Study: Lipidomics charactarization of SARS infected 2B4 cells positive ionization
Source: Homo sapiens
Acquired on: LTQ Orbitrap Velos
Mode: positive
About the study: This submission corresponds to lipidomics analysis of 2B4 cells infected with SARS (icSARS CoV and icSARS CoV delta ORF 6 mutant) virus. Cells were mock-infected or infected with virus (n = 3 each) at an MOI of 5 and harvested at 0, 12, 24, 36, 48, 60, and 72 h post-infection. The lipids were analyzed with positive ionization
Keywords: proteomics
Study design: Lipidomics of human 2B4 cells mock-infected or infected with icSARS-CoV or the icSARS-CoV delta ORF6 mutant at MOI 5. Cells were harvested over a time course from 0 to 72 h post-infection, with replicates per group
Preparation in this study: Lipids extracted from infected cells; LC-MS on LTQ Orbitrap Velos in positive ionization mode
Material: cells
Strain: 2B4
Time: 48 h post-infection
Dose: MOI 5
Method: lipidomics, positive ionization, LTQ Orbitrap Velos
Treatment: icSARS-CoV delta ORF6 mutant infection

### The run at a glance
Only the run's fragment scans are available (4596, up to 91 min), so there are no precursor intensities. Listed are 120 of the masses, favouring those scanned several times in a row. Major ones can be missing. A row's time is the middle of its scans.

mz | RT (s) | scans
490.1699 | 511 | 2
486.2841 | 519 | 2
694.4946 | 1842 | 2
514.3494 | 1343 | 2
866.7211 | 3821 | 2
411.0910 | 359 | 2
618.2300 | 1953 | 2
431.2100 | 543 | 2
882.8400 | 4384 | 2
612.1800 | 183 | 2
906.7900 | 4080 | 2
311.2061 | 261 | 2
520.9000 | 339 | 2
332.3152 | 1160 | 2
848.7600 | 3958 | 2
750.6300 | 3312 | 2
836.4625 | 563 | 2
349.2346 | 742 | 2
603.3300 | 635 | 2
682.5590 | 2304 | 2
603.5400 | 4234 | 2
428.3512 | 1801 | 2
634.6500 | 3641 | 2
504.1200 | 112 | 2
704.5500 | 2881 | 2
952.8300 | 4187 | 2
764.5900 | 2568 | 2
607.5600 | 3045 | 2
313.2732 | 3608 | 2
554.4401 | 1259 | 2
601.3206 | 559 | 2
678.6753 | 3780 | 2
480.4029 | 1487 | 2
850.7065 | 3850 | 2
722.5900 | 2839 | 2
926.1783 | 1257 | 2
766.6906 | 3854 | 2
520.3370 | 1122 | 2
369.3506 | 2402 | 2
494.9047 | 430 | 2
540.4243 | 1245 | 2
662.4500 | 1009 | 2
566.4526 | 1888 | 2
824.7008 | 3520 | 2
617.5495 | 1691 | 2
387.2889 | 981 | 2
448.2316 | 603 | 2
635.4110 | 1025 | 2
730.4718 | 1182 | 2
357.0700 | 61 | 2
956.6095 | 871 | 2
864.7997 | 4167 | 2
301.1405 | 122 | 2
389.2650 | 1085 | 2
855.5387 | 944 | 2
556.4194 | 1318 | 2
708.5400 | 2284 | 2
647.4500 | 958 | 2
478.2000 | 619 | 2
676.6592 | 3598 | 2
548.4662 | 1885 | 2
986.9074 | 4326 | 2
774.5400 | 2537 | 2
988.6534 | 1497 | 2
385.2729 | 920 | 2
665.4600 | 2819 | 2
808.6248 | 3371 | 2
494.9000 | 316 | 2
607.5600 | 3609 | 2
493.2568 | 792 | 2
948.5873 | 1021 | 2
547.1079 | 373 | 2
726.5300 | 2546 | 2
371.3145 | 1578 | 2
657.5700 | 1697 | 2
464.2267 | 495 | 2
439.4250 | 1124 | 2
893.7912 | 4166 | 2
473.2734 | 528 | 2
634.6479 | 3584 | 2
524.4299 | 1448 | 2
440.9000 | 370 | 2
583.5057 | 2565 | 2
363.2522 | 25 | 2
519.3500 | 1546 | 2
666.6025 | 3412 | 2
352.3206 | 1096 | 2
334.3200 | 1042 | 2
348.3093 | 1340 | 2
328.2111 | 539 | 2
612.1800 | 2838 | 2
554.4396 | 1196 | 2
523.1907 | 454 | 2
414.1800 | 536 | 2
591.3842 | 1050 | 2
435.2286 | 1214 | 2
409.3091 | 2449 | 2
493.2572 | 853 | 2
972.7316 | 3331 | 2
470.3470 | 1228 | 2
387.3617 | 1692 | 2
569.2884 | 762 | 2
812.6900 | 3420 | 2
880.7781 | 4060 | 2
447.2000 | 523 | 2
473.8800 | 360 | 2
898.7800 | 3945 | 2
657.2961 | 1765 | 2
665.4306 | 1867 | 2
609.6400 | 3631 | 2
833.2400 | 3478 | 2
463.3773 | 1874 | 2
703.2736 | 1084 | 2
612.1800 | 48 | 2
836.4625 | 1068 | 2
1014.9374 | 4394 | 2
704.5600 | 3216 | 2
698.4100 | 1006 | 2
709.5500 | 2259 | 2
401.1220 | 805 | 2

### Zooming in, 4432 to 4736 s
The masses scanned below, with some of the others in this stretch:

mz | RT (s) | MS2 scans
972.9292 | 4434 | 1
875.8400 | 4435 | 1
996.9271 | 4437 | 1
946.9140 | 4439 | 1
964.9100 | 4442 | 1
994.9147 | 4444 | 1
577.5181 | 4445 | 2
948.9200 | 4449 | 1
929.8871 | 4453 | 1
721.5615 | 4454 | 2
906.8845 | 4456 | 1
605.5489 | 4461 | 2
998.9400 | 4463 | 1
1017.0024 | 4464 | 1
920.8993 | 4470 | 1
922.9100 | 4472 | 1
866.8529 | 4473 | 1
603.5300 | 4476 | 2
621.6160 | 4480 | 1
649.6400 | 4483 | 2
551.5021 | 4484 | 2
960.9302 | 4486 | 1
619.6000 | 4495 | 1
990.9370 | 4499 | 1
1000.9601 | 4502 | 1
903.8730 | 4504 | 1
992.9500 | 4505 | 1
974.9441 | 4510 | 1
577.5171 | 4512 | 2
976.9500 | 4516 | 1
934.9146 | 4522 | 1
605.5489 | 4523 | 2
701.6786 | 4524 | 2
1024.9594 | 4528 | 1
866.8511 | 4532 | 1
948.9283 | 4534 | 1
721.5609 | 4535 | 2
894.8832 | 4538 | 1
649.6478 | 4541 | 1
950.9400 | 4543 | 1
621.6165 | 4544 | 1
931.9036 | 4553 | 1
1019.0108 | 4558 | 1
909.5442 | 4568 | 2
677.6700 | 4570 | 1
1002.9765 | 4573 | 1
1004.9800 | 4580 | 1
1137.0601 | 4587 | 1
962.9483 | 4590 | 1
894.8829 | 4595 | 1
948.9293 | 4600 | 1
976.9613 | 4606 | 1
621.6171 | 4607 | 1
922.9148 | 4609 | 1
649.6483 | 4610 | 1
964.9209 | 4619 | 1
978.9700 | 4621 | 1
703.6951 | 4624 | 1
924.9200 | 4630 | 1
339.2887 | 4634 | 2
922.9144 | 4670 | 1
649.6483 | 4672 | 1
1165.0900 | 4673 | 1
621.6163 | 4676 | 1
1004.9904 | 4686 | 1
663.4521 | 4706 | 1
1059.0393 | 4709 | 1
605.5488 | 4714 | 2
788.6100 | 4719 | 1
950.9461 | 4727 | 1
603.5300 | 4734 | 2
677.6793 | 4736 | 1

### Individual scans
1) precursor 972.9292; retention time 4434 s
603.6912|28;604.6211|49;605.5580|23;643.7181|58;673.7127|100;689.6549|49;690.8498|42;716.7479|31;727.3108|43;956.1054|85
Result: Composition C63H122NO5+; not identified further. A better scan would help confirm this.

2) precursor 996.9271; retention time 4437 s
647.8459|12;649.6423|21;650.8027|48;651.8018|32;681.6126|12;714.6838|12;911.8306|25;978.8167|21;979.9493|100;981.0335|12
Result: Ion formula probably C65H122NO5+. A better scan would help confirm this.

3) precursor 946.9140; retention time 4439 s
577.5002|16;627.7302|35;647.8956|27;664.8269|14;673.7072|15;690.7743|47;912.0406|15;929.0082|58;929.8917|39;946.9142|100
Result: Ion formula probably C61H120NO5+. A better scan would help confirm this.

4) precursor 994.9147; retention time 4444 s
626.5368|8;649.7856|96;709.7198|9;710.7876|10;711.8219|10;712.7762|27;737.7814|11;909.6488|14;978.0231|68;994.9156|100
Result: Ion formula probably C63H121NNaO5+. This ion alone may not settle the call.

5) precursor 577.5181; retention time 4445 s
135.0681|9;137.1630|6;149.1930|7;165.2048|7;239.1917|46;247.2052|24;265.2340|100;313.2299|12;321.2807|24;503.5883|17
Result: Composition C37H69O4+; not identified further. A better scan would help confirm this.

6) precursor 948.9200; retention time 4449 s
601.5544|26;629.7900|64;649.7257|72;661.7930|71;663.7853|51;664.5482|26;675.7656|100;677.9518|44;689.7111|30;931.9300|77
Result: Ion formula probably C61H120NO5+. The selected precursor is its M+2 isotope peak.

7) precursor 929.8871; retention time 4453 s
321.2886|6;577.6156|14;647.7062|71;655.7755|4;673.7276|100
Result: Ion formula probably C61H117O5+. A better scan would help confirm this.

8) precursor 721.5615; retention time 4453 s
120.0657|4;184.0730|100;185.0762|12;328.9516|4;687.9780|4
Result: A weak lead: SM 37:4;O2, C42H79N2O6P, [M+H-H2O]+.
Assigned peaks:
  184.0730 = C5H15NO4P+

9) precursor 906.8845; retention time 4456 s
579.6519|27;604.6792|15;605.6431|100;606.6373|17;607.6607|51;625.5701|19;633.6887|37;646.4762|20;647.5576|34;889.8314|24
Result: Ion formula probably C58H116NO5+. A better scan would help confirm this.

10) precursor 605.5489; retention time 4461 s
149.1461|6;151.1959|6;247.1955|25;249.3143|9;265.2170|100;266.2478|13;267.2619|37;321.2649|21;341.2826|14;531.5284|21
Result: Ion formula probably C39H73O4+.

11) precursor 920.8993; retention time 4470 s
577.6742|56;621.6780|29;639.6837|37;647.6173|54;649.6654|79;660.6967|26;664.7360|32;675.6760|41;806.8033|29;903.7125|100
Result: Ion formula probably C59H118NO5+. A better scan would help confirm this.

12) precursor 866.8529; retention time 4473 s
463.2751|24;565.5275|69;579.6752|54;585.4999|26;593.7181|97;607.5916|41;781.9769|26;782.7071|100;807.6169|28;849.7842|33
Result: Ion formula probably C55H112NO5+. A better scan would help confirm this.

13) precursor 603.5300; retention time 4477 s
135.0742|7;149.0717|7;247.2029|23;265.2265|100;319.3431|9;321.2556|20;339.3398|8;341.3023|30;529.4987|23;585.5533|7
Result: Ion formula probably C39H71O4+. A better scan would help confirm this.

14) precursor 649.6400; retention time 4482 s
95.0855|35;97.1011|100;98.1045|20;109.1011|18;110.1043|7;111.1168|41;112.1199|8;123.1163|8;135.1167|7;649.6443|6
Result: Low-mass fragments fit 135.1167 C10H15+, 123.1163 C9H15+, 111.1168 C8H15+, 109.1011 C8H13+, 97.1011 C7H13+, 95.0855 C7H11+. Tentative formulas, best first: C45H81N2+ 0.10. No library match.

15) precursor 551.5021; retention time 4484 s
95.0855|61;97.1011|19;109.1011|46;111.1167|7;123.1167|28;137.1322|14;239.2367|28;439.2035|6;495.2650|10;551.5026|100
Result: Composition C35H67O4+; not identified further.
Assigned peaks:
  95.0855 = C7H11+
  97.1011 = C7H13+
  109.1011 = C8H13+
  111.1167 = C8H15+
  123.1167 = C9H15+
  137.1322 = C10H17+
  239.2367 = C16H31O+
  551.5026 = C35H67O4+ (precursor)

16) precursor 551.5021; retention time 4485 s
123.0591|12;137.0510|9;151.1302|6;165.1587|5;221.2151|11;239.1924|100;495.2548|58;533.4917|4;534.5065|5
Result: Composition C35H67O4+; not identified further. A better scan would help confirm this.

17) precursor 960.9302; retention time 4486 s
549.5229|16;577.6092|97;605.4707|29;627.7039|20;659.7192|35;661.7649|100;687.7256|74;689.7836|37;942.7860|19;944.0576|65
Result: Ion formula probably C62H122NO5+. A better scan would help confirm this.

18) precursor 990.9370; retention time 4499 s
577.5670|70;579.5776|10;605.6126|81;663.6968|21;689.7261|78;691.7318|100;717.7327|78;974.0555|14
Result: Ion formula probably C63H124NO6+. A better scan would help confirm this.
Assigned peaks:
  691.7318 = C47H95O2+

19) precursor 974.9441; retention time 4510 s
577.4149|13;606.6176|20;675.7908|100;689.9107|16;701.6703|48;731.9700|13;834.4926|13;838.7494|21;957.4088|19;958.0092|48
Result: Ion formula probably C63H124NO5+.

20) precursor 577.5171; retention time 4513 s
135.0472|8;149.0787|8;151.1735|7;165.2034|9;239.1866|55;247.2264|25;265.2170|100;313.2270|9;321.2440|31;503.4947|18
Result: Ion formula probably C37H69O4+. A better scan would help confirm this.
Assigned peaks:
  247.2264 = C14H31O3+
  265.2170 = C17H29O2+

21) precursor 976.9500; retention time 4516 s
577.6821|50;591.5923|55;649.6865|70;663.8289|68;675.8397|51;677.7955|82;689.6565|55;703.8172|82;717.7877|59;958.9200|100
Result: Ion formula probably C63H124NO5+. The selected precursor is its M+2 isotope peak.

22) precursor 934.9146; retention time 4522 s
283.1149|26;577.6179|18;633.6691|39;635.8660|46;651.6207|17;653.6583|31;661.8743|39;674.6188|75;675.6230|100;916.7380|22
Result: Ion formula probably C60H120NO5+. A better scan would help confirm this. Much of the strong signal is not assigned to this ion.

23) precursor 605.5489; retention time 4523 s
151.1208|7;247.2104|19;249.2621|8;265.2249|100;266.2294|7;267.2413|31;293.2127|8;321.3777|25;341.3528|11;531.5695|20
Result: Composition C39H73O4+; not identified further. A better scan would help confirm this. Much of the strong signal is not assigned to this ion.

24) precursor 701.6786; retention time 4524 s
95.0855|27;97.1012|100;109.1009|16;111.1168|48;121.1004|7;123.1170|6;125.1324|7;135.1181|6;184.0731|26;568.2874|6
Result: Tentative formulas, best first: C47H89O3+ 0.87. The first would be C47H88O3 as [M+H]+. Under C47H89O3+: assigned ions: 125.1324 C9H17+, 123.1170 C9H15+, 121.1004 C9H13+, 111.1168 C8H15+, 109.1009 C8H13+, 97.1012 C7H13+, 95.0855 C7H11+. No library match.

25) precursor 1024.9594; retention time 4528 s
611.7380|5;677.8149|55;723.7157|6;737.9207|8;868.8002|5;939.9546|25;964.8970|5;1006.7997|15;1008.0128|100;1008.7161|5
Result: Ion formula probably C67H126NO5+. A better scan would help confirm this. Much of the strong signal is not assigned to this ion.

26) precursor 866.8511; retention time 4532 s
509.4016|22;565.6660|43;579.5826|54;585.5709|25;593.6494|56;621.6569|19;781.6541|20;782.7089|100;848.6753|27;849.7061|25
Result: Ion formula probably C55H112NO5+. A better scan would help confirm this.

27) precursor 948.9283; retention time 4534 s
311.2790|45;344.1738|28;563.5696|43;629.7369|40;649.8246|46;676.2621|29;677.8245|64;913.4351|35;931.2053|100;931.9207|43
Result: Ion formula probably C61H122NO5+. A better scan would help confirm this.

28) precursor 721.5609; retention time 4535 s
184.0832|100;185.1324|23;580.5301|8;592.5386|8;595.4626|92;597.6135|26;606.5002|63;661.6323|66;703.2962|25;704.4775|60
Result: Ion formula probably C42H78N2O5P+. A better scan would help confirm this.

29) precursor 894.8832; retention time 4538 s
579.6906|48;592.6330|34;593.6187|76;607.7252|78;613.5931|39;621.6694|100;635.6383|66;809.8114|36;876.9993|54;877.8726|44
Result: Ion formula probably C57H116NO5+. A better scan would help confirm this.

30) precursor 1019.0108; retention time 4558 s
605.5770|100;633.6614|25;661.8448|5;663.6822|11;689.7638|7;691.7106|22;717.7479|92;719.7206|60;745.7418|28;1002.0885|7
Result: Ion formula probably C66H132NO5+. A better scan would help confirm this.

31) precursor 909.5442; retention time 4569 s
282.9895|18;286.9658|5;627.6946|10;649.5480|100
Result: Probably PI 38:4, C47H83O13P, as [M+Na]+. This ion alone may not settle the call.

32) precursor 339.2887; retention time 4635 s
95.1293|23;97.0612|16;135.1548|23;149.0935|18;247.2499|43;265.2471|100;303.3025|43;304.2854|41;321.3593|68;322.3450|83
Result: Composition C21H39O3+; not identified further. A better scan would help confirm this. Much of the strong signal is not assigned to this ion.

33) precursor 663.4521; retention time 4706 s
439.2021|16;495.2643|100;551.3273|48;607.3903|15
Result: [M+H]+ of C42H63O4P; probably Tris(2,4-di-tert-butylphenyl)phosphate, CC(C)(C)c1ccc(OP(=O)(Oc2ccc(C(C)(C)C)cc2C(C)(C)C)Oc2ccc(C(C)(C)C)cc2C(C)(C)C)c(C(C)(C)C)c1 or a near isomer.
Ranked candidates for C42H63O4P [M+H]+:
  Tris(2,4-di-tert-butylphenyl)phosphate, CC(C)(C)c1ccc(OP(=O)(Oc2ccc(C(C)(C)C)cc2C(C)(C)C)Oc2ccc(C(C)(C)C)cc2C(C)(C)C)c(C(C)(C)C)c1 43%
  tris(3,5-ditert-butylphenyl) phosphate, CC(C)(C)c1cc(OP(=O)(Oc2cc(C(C)(C)C)cc(C(C)(C)C)c2)Oc2cc(C(C)(C)C)cc(C(C)(C)C)c2)cc(C(C)(C)C)c1 4%
  none of these 53%
Assigned peaks:
  439.2021 = C26H32O4P+
  495.2643 = C30H40O4P+ (C12H24 lost)
  551.3273 = C34H48O4P+ (C8H16 lost)
  607.3903 = C38H56O4P+ (C4H8 lost)

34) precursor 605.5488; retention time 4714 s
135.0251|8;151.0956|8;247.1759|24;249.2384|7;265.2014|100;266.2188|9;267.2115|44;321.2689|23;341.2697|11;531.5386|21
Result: Composition C39H73O4+; not identified further. A better scan would help confirm this.

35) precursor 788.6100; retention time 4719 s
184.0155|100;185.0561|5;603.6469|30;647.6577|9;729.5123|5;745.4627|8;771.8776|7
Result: A weak lead: PC 36:1, C44H86NO8P, [M+H]+. A better scan would help confirm this.
Assigned peaks:
  184.0155 = C7H7NO3P+

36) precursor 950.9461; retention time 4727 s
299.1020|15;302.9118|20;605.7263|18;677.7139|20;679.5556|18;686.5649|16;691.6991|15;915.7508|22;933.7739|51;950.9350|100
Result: Ion formula probably C61H124NO5+. A better scan would help confirm this. Much of the strong signal is not assigned to this ion.

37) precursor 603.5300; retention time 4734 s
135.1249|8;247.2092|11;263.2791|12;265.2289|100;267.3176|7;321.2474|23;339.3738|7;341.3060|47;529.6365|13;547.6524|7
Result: Composition C39H71O4+; not identified further. A better scan would help confirm this. Much of the strong signal is not assigned to this ion.

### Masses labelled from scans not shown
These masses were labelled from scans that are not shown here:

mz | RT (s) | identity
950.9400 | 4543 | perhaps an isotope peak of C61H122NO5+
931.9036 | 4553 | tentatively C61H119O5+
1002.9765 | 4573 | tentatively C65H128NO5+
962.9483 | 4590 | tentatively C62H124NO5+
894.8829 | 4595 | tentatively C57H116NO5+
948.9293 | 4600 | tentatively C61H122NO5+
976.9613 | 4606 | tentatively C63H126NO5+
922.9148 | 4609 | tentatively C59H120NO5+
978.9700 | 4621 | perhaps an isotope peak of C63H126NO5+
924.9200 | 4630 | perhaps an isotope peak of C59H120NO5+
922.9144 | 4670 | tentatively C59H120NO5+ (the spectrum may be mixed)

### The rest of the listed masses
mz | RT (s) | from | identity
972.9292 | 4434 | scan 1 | probably C63H122NO5+
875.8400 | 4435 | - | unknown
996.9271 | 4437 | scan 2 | tentatively C65H122NO5+
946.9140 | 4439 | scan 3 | tentatively C61H120NO5+
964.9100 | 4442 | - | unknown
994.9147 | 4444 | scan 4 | tentatively C63H121NNaO5+
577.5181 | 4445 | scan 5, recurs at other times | probably C37H69O4+ (perhaps background, or a peak's tail)
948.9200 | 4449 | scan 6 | perhaps an isotope peak of C61H120NO5+
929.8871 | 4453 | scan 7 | tentatively C61H117O5+
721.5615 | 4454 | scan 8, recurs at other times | tentatively SM 37:4;O2, C42H79N2O6P [M+H-H2O]+ (perhaps background, or a peak's tail)
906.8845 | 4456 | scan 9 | tentatively C58H116NO5+
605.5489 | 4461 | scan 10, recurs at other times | tentatively C39H73O4+ (perhaps background, or a peak's tail)
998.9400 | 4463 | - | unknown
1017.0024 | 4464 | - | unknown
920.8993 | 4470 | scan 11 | tentatively C59H118NO5+
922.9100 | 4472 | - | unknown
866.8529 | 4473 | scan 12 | tentatively C55H112NO5+
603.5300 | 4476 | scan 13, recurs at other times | tentatively C39H71O4+ (perhaps background, or a peak's tail)
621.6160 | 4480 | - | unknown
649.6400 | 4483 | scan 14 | unknown
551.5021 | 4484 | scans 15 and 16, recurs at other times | C35H67O4+ (perhaps background, or a peak's tail)
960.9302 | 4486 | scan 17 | tentatively C62H122NO5+
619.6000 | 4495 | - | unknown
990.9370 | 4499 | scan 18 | tentatively C63H124NO6+
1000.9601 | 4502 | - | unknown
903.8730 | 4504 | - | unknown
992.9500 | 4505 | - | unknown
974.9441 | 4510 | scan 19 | tentatively C63H124NO5+
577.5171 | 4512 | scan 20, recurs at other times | tentatively C37H69O4+ (perhaps background, or a peak's tail)
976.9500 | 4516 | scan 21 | perhaps an isotope peak of C63H124NO5+
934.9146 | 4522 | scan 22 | tentatively C60H120NO5+ (the spectrum may be mixed)
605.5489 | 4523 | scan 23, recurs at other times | probably C39H73O4+ (the spectrum may be mixed) (perhaps background, or a peak's tail)
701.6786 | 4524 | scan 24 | unknown
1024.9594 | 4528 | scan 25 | tentatively C67H126NO5+ (the spectrum may be mixed)
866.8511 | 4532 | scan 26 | tentatively C55H112NO5+
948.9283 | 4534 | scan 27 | tentatively C61H122NO5+
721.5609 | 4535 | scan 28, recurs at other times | tentatively C42H78N2O5P+ (perhaps background, or a peak's tail)
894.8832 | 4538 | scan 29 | tentatively C57H116NO5+
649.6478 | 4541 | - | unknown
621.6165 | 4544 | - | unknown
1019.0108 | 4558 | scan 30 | tentatively C66H132NO5+
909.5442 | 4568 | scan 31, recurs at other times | likely PI 38:4, C47H83O13P [M+Na]+ (perhaps background, or a peak's tail)
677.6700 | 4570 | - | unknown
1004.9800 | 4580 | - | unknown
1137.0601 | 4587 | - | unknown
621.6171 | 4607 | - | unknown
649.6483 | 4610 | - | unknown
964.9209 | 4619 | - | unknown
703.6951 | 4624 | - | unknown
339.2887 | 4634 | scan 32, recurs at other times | probably C21H39O3+ (the spectrum may be mixed) (perhaps background, or a peak's tail)
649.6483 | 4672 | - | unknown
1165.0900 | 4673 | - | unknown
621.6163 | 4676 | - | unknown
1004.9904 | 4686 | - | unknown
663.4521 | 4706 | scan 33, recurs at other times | likely Tris(2,4-di-tert-butylphenyl)phosphate or an isomer, C42H63O4P [M+H]+, usually a lab contaminant (perhaps background, or a peak's tail)
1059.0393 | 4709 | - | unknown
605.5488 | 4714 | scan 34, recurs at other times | probably C39H73O4+ (perhaps background, or a peak's tail)
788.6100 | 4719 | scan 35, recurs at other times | tentatively PC 36:1, C44H86NO8P [M+H]+ (perhaps background, or a peak's tail)
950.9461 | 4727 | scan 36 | tentatively C61H124NO5+ (the spectrum may be mixed)
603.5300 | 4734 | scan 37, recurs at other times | probably C39H71O4+ (the spectrum may be mixed) (perhaps background, or a peak's tail)
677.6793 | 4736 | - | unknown